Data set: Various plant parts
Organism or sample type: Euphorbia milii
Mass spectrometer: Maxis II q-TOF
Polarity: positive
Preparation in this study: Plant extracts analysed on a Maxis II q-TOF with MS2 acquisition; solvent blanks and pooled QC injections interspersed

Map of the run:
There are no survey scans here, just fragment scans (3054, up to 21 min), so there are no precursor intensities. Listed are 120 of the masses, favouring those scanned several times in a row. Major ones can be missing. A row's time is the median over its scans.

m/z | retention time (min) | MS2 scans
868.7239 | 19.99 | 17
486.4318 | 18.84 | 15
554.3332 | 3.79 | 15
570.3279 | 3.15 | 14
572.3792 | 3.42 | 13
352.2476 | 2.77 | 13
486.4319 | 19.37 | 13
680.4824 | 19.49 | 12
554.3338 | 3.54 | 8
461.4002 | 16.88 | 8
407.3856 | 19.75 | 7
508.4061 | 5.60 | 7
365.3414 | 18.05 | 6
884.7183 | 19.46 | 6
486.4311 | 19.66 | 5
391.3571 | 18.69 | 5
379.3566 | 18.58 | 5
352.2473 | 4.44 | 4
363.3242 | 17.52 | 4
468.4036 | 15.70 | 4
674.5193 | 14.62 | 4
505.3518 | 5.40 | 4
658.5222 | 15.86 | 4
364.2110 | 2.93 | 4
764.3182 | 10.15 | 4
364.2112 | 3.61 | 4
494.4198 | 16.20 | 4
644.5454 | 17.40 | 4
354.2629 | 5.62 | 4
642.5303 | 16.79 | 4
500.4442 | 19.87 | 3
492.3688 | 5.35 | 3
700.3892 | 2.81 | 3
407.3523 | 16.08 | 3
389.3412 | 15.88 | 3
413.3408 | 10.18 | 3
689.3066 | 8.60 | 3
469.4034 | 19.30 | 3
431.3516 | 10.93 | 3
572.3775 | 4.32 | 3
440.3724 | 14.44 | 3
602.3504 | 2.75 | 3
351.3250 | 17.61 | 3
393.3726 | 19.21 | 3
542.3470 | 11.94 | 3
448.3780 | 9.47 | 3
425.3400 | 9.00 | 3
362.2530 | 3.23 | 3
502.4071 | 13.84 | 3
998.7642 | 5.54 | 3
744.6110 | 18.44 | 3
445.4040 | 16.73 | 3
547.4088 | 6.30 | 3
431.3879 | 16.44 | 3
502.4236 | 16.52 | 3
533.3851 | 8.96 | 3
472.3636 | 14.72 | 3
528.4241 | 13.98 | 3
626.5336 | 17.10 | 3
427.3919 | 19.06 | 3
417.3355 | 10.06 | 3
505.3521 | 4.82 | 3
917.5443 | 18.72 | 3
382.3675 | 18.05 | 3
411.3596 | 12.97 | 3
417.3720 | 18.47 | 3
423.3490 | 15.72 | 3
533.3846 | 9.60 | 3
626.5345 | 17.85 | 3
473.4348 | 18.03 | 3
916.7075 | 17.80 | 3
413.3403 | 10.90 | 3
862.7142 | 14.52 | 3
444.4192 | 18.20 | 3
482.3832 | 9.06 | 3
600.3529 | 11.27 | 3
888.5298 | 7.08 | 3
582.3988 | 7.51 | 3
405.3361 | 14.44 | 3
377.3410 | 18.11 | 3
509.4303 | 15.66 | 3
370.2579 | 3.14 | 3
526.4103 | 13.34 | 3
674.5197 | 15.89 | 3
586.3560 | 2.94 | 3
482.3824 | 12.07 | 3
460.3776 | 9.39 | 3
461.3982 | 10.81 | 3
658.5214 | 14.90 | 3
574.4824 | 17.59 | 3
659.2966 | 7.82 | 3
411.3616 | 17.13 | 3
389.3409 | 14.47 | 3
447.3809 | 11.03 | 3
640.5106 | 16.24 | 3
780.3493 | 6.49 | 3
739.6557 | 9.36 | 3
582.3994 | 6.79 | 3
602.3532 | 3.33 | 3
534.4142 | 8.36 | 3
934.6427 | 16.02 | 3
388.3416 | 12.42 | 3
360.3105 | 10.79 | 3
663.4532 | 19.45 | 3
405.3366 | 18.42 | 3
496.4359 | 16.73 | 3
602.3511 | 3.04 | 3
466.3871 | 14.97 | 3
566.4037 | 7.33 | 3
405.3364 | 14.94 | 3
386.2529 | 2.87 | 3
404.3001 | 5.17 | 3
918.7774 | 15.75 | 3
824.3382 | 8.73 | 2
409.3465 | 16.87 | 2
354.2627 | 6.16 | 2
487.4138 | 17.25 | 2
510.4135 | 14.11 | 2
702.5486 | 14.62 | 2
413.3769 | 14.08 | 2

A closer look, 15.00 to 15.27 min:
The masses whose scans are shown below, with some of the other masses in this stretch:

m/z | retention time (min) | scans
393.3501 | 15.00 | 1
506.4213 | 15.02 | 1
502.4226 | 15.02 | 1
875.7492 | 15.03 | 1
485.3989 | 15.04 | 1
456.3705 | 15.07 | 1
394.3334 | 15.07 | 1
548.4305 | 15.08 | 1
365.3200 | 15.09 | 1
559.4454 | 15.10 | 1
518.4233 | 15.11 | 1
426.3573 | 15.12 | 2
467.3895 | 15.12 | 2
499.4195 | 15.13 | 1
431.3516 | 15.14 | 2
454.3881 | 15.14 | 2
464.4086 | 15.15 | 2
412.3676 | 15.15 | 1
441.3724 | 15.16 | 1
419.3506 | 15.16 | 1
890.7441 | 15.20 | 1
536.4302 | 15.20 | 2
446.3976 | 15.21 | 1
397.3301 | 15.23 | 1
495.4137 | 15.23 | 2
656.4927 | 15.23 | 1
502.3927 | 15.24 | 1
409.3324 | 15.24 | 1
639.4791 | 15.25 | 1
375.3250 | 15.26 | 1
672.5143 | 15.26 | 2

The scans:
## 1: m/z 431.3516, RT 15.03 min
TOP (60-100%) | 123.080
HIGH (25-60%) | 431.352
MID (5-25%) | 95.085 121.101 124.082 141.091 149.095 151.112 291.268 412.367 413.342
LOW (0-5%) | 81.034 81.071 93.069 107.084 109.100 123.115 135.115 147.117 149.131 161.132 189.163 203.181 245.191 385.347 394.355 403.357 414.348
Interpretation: Ion formula probably C28H47O3+.
Peak formulas, by exact mass: 81.034: C5H5O+ | 81.071: C6H9+ | 93.069: C7H9+ | 95.085: C7H11+ | 123.080: C8H11O+ | 141.091: C8H13O2+ | 149.095: C10H13O+ | 151.112: C10H15O+ | 245.191: C17H25O+ | 291.268: C20H35O+ | 385.347: C27H45O+ | 403.357: C27H47O2+ | 413.342: C28H45O2+ | 431.352: precursor

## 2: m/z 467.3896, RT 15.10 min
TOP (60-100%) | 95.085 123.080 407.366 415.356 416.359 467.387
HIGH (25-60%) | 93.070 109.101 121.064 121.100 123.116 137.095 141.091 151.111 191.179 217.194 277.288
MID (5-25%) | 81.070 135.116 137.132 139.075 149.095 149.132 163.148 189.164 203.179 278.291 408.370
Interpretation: Ion formula probably C32H51O2+.
Peak formulas, by exact mass: 81.070: C6H9+ | 93.070: C7H9+ | 95.085: C7H11+ | 109.101: C8H13+ | 121.064: C8H9O+ | 123.080: C8H11O+ | 123.116: C9H15+ | 135.116: C10H15+ | 137.095: C9H13O+ | 137.132: C10H17+ | 139.075: C8H11O2+ | 141.091: C8H13O2+ | 149.095: C10H13O+ | 151.111: C10H15O+ | 163.148: C12H19+ | 189.164: C14H21+ | 191.179: C14H23+ | 203.179: C15H23+ | 217.194: C16H25+ | 277.288: C20H37+ | 407.366: C30H47+ | 415.356: C28H47O2+ | 467.387: precursor

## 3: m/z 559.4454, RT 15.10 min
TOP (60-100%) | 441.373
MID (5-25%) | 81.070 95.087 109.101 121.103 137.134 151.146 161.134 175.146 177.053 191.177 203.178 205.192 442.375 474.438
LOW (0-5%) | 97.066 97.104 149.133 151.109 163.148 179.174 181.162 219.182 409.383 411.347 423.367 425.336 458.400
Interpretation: Ion formula probably C34H59N2O4+. Another ion of the same compound would help confirm this.
Peak formulas, by exact mass: 81.070: C6H9+ | 95.087: C7H11+ | 109.101: C8H13+ | 137.134: C10H17+ | 151.109: C5H15N2O3+ | 177.053: C10H9O3+ | 203.178: C15H23+ | 205.192: C10H25N2O2+ | 441.373: C30H49O2+

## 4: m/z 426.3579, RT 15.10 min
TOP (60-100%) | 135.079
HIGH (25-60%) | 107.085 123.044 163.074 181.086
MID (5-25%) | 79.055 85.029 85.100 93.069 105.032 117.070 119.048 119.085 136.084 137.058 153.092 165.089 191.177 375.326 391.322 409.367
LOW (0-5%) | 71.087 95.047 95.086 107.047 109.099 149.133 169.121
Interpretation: Ion formula probably C25H48NO4+.
Peak formulas, by exact mass: 71.087: C5H11+ | 79.055: C6H7+ | 85.029: C4H5O2+ | 85.100: C6H13+ | 93.069: C7H9+ | 105.032: C7H5O+ | 107.085: C8H11+ | 117.070: C9H9+ | 119.048: C8H7O+ | 119.085: C9H11+ | 123.044: C7H7O2+ | 135.079: C9H11O+ | 137.058: C8H9O2+ | 153.092: C9H13O2+ | 163.074: C10H11O2+ | 165.089: C10H13O2+ | 169.121: C10H17O2+ | 181.086: C10H13O3+ | 191.177: C14H23+ | 391.322: C25H43O3+

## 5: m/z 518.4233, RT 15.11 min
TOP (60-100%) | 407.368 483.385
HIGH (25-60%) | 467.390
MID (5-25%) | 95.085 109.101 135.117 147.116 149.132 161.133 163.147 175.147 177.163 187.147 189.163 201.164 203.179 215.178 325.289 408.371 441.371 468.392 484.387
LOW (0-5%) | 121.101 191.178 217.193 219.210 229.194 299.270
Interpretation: C32H56NO4+; most likely C32H52O4 as [M+NH4]+. No structure assigned.
Peak formulas, by exact mass: 95.085: C7H11+ | 109.101: C8H13+ | 135.117: C10H15+ | 147.116: C11H15+ | 163.147: C12H19+ | 175.147: C13H19+ | 177.163: C13H21+ | 187.147: C14H19+ | 189.163: C14H21+ | 201.164: C15H21+ | 203.179: C15H23+ | 215.178: C16H23+ | 229.194: C17H25+ | 299.270: C22H35+ | 325.289: C24H37+ | 407.368: C30H47+ | 441.371: C30H49O2+ | 483.385: C32H51O3+

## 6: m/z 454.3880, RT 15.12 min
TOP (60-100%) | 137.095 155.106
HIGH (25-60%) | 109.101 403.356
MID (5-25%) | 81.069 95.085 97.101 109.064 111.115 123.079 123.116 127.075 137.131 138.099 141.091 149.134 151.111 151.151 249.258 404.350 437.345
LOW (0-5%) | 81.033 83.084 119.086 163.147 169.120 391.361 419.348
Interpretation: C27H52NO4+; most likely C27H48O4 as [M+NH4]+. No structure assigned.
Peak formulas, by exact mass: 81.033: C5H5O+ | 81.069: C6H9+ | 83.084: C6H11+ | 95.085: C7H11+ | 97.101: C7H13+ | 109.064: C7H9O+ | 109.101: C8H13+ | 111.115: C8H15+ | 119.086: C9H11+ | 123.079: C8H11O+ | 123.116: C9H15+ | 127.075: C7H11O2+ | 137.095: C9H13O+ | 137.131: C10H17+ | 141.091: C8H13O2+ | 151.111: C10H15O+ | 155.106: C9H15O2+ | 249.258: C18H33+ | 391.361: C26H47O2+ | 404.350: C26H46NO2+ | 419.348: C27H47O3+

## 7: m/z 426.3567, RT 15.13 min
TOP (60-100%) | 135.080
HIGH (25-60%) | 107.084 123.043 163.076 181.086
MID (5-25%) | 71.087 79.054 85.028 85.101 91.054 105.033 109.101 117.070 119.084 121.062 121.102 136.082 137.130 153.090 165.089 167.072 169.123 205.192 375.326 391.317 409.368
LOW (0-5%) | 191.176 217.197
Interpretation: Ion formula probably C25H48NO4+.
Peak formulas, by exact mass: 71.087: C5H11+ | 79.054: C6H7+ | 85.028: C4H5O2+ | 85.101: C6H13+ | 91.054: C7H7+ | 105.033: C7H5O+ | 107.084: C8H11+ | 109.101: C8H13+ | 117.070: C9H9+ | 119.084: C9H11+ | 123.043: C7H7O2+ | 135.080: C9H11O+ | 153.090: C9H13O2+ | 163.076: C10H11O2+ | 165.089: C10H13O2+ | 167.072: C9H11O3+ | 169.123: C10H17O2+ | 181.086: C10H13O3+ | 217.197: C16H25+ | 391.317: C25H43O3+

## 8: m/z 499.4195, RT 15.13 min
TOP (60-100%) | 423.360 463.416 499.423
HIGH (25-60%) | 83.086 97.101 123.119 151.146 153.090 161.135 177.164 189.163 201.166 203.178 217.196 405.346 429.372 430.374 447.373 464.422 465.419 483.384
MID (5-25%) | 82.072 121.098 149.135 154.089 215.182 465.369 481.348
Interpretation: Ion formula probably C32H55N2O2+. Another ion of the same compound would help confirm this.
Peak formulas, by exact mass: 83.086: C6H11+ | 97.101: C7H13+ | 151.146: C11H19+ | 153.090: C9H13O2+ | 177.164: C13H21+ | 189.163: C14H21+ | 203.178: C15H23+ | 217.196: C16H25+ | 423.360: C30H47O+ | 429.372: C29H49O2+ | 447.373: C31H47N2+ | 499.423: precursor

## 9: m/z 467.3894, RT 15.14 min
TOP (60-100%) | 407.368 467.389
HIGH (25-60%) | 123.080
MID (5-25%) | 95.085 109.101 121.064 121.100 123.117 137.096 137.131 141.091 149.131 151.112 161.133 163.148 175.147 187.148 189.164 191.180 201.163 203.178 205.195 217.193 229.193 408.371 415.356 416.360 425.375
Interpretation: The ion is C32H51O2+.
Peak formulas, by exact mass: 95.085: C7H11+ | 109.101: C8H13+ | 121.064: C8H9O+ | 123.080: C8H11O+ | 123.117: C9H15+ | 137.096: C9H13O+ | 137.131: C10H17+ | 141.091: C8H13O2+ | 151.112: C10H15O+ | 163.148: C12H19+ | 175.147: C13H19+ | 187.148: C14H19+ | 189.164: C14H21+ | 191.180: C14H23+ | 201.163: C15H21+ | 203.178: C15H23+ | 205.195: C15H25+ | 217.193: C16H25+ | 229.193: C17H25+ | 407.368: C30H47+ | 415.356: C28H47O2+ | 425.375: C30H49O+ | 467.389: precursor

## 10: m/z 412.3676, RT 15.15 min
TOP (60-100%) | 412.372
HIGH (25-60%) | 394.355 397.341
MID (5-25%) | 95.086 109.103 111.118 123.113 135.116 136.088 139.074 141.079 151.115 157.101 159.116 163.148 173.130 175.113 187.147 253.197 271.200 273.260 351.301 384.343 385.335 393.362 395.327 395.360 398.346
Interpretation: Precursor loses H2O to 394.355. Low-mass fragments fit 111.118 C8H15+, 95.086 C7H11+.

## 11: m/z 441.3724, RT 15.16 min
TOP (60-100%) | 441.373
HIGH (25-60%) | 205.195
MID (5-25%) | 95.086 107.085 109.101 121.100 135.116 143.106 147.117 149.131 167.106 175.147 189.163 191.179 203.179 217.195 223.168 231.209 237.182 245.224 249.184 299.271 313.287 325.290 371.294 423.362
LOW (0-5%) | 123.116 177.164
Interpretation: The ion is C30H49O2+.
Peak formulas, by exact mass: 95.086: C7H11+ | 107.085: C8H11+ | 109.101: C8H13+ | 123.116: C9H15+ | 135.116: C10H15+ | 143.106: C8H15O2+ | 147.117: C11H15+ | 167.106: C10H15O2+ | 175.147: C13H19+ | 177.164: C13H21+ | 189.163: C14H21+ | 191.179: C14H23+ | 203.179: C15H23+ | 205.195: C15H25+ | 217.195: C16H25+ | 223.168: C14H23O2+ | 231.209: C17H27+ | 237.182: C15H25O2+ | 245.224: C18H29+ | 249.184: C16H25O2+ | 299.271: C22H35+ | 313.287: C23H37+ | 325.290: C24H37+ | 371.294: C25H39O2+ | 423.362: C30H47O+ | 441.373: precursor

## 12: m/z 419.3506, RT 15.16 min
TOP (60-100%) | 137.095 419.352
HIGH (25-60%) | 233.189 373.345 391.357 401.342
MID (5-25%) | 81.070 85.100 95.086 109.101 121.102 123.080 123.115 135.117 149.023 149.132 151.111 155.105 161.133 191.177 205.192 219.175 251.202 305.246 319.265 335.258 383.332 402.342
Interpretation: Appears at about the same time as scan 6, and together they fit one molecule, C27H48O4, as [M+NH4]+ there and [M+H-H2O]+ here. The ion is then C27H47O3+.
Peak formulas, by exact mass: 81.070: C6H9+ | 85.100: C6H13+ | 95.086: C7H11+ | 109.101: C8H13+ | 123.080: C8H11O+ | 123.115: C9H15+ | 135.117: C10H15+ | 137.095: C9H13O+ | 151.111: C10H15O+ | 155.105: C9H15O2+ | 191.177: C14H23+ | 219.175: C15H23O+ | 233.189: C16H25O+ | 251.202: C16H27O2+ | 305.246: C20H33O2+ | 319.265: C21H35O2+ | 335.258: C21H35O3+ | 373.345: C26H45O+ | 383.332: C27H43O+ | 391.357: C26H47O2+ | 401.342: C27H45O2+ | 419.352: precursor

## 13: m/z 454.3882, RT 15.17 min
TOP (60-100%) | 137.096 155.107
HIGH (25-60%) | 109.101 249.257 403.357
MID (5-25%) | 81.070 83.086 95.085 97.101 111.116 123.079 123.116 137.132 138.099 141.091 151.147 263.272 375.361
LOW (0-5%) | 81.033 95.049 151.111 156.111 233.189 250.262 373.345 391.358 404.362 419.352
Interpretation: C27H52NO4+; most likely C27H48O4 as [M+NH4]+. No structure assigned.
Peak formulas, by exact mass: 81.033: C5H5O+ | 81.070: C6H9+ | 83.086: C6H11+ | 95.049: C6H7O+ | 95.085: C7H11+ | 97.101: C7H13+ | 109.101: C8H13+ | 111.116: C8H15+ | 123.079: C8H11O+ | 123.116: C9H15+ | 137.096: C9H13O+ | 137.132: C10H17+ | 141.091: C8H13O2+ | 151.111: C10H15O+ | 151.147: C11H19+ | 155.107: C9H15O2+ | 249.257: C18H33+ | 263.272: C19H35+ | 375.361: C26H47O+ | 391.358: C26H47O2+

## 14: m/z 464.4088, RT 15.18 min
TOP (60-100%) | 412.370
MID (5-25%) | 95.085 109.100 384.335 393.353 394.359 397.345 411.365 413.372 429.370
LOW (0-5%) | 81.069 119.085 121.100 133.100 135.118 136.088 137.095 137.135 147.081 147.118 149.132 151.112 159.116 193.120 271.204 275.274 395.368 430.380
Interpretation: C29H54NO3+; most likely C29H50O3 as [M+NH4]+. No structure assigned. Likely class: Steroids and steroid derivatives.
Peak formulas, by exact mass: 81.069: C6H9+ | 95.085: C7H11+ | 109.100: C8H13+ | 137.095: C9H13O+ | 147.081: C10H11O+ | 393.353: C29H45+ | 397.345: C28H45O+ | 411.365: C29H47O+ | 429.370: C29H49O2+

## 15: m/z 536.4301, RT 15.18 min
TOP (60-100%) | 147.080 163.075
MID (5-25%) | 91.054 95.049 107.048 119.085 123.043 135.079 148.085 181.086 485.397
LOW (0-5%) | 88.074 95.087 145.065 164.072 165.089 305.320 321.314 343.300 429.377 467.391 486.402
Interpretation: C32H58NO5+; most likely C32H54O5 as [M+NH4]+. No structure assigned. A better scan would help confirm this.
Peak formulas, by exact mass: 91.054: C7H7+ | 95.049: C6H7O+ | 107.048: C7H7O+ | 119.085: C9H11+ | 123.043: C7H7O2+ | 135.079: C9H11O+ | 147.080: C10H11O+ | 163.075: C10H11O2+ | 181.086: C10H13O3+ | 305.320: C22H41+

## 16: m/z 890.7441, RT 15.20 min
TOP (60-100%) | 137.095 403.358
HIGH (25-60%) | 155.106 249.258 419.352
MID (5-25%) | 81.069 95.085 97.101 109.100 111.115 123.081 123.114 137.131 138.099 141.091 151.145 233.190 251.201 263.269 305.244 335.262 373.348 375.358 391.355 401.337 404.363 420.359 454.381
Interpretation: Appears at about the same time as scan 6, and together they fit one molecule, C27H48O4, as [M+NH4]+ there and [2M+NH4]+ here. Without that clue: Low-mass fragments fit 111.115 C8H15+, 97.101 C7H13+.

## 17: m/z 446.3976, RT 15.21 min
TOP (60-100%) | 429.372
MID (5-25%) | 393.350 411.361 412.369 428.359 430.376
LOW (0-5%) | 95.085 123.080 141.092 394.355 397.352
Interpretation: The ion is C29H52NO2+.
Peak formulas, by exact mass: 393.350: C29H45+ | 411.361: C29H47O+ | 429.372: C29H49O2+

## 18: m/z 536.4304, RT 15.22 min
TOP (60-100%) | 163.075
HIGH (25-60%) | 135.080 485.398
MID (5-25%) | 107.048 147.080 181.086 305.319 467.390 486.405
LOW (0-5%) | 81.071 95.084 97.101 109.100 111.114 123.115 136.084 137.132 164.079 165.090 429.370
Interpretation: C32H58NO5+; most likely C32H54O5 as [M+NH4]+. No structure assigned. A better scan would help confirm this.
Peak formulas, by exact mass: 107.048: C7H7O+ | 109.100: C8H13+ | 135.080: C9H11O+ | 147.080: C10H11O+ | 163.075: C10H11O2+ | 165.090: C10H13O2+ | 181.086: C10H13O3+ | 305.319: C22H41+ | 429.370: C29H49O2+

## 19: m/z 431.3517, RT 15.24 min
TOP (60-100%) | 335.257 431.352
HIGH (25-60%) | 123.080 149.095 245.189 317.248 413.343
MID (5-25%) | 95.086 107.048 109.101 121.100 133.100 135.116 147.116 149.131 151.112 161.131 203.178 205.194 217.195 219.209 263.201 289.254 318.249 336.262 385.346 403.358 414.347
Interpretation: The ion is C28H47O3+.
Peak formulas, by exact mass: 95.086: C7H11+ | 107.048: C7H7O+ | 109.101: C8H13+ | 123.080: C8H11O+ | 135.116: C10H15+ | 147.116: C11H15+ | 149.095: C10H13O+ | 151.112: C10H15O+ | 203.178: C15H23+ | 205.194: C15H25+ | 217.195: C16H25+ | 219.209: C16H27+ | 245.189: C17H25O+ | 263.201: C17H27O2+ | 289.254: C20H33O+ | 317.248: C21H33O2+ | 335.257: C21H35O3+ | 385.346: C27H45O+ | 403.358: C27H47O2+ | 413.343: C28H45O2+ | 431.352: precursor

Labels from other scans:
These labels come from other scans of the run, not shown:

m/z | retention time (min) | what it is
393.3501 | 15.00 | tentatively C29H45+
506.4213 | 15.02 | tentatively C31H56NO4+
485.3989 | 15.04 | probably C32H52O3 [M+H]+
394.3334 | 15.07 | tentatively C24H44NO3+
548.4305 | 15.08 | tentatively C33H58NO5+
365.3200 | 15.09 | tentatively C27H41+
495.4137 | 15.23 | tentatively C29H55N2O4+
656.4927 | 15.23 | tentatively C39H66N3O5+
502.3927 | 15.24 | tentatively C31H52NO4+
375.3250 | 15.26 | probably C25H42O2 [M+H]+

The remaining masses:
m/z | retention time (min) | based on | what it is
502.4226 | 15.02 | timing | probably [M+NH4]+ of the molecule that gives 485.3989 (C32H52O3)
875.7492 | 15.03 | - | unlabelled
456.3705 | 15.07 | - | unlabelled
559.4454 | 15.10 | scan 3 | tentatively C34H59N2O4+
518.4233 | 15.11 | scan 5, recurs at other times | probably C32H52O4 [M+NH4]+ (perhaps background, or a peak's tail)
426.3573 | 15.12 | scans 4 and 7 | tentatively C25H48NO4+
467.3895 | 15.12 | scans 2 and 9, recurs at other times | tentatively C32H51O2+ (perhaps background, or a peak's tail)
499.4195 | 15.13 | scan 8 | tentatively C32H55N2O2+
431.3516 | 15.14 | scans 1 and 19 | tentatively C28H47O3+
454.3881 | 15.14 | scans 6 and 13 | probably C27H48O4 [M+NH4]+
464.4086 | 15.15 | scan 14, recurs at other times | probably C29H50O3 [M+NH4]+ (perhaps background, or a peak's tail)
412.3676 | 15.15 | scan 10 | unlabelled
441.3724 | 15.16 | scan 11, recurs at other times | C30H49O2+ (perhaps background, or a peak's tail)
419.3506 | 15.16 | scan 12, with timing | probably [M+H-H2O]+ of the molecule that gives 454.3881 (C27H48O4)
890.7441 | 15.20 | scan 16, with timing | probably [2M+NH4]+ of the molecule that gives 454.3881 (C27H48O4)
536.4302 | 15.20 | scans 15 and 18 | probably C32H54O5 [M+NH4]+
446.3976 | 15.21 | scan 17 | C29H52NO2+
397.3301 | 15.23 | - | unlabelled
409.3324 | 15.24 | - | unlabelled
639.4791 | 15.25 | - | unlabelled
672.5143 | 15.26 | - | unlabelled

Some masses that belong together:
- At 15.04 min, 2 masses probably come from one molecule, C32H52O3: 485.3989 [M+H]+ and 502.4226 [M+NH4]+.
- At 15.14 min, 3 masses probably come from one molecule, C27H48O4: 454.3881 [M+NH4]+, 419.3506 [M+H-H2O]+ and 890.7441 [2M+NH4]+.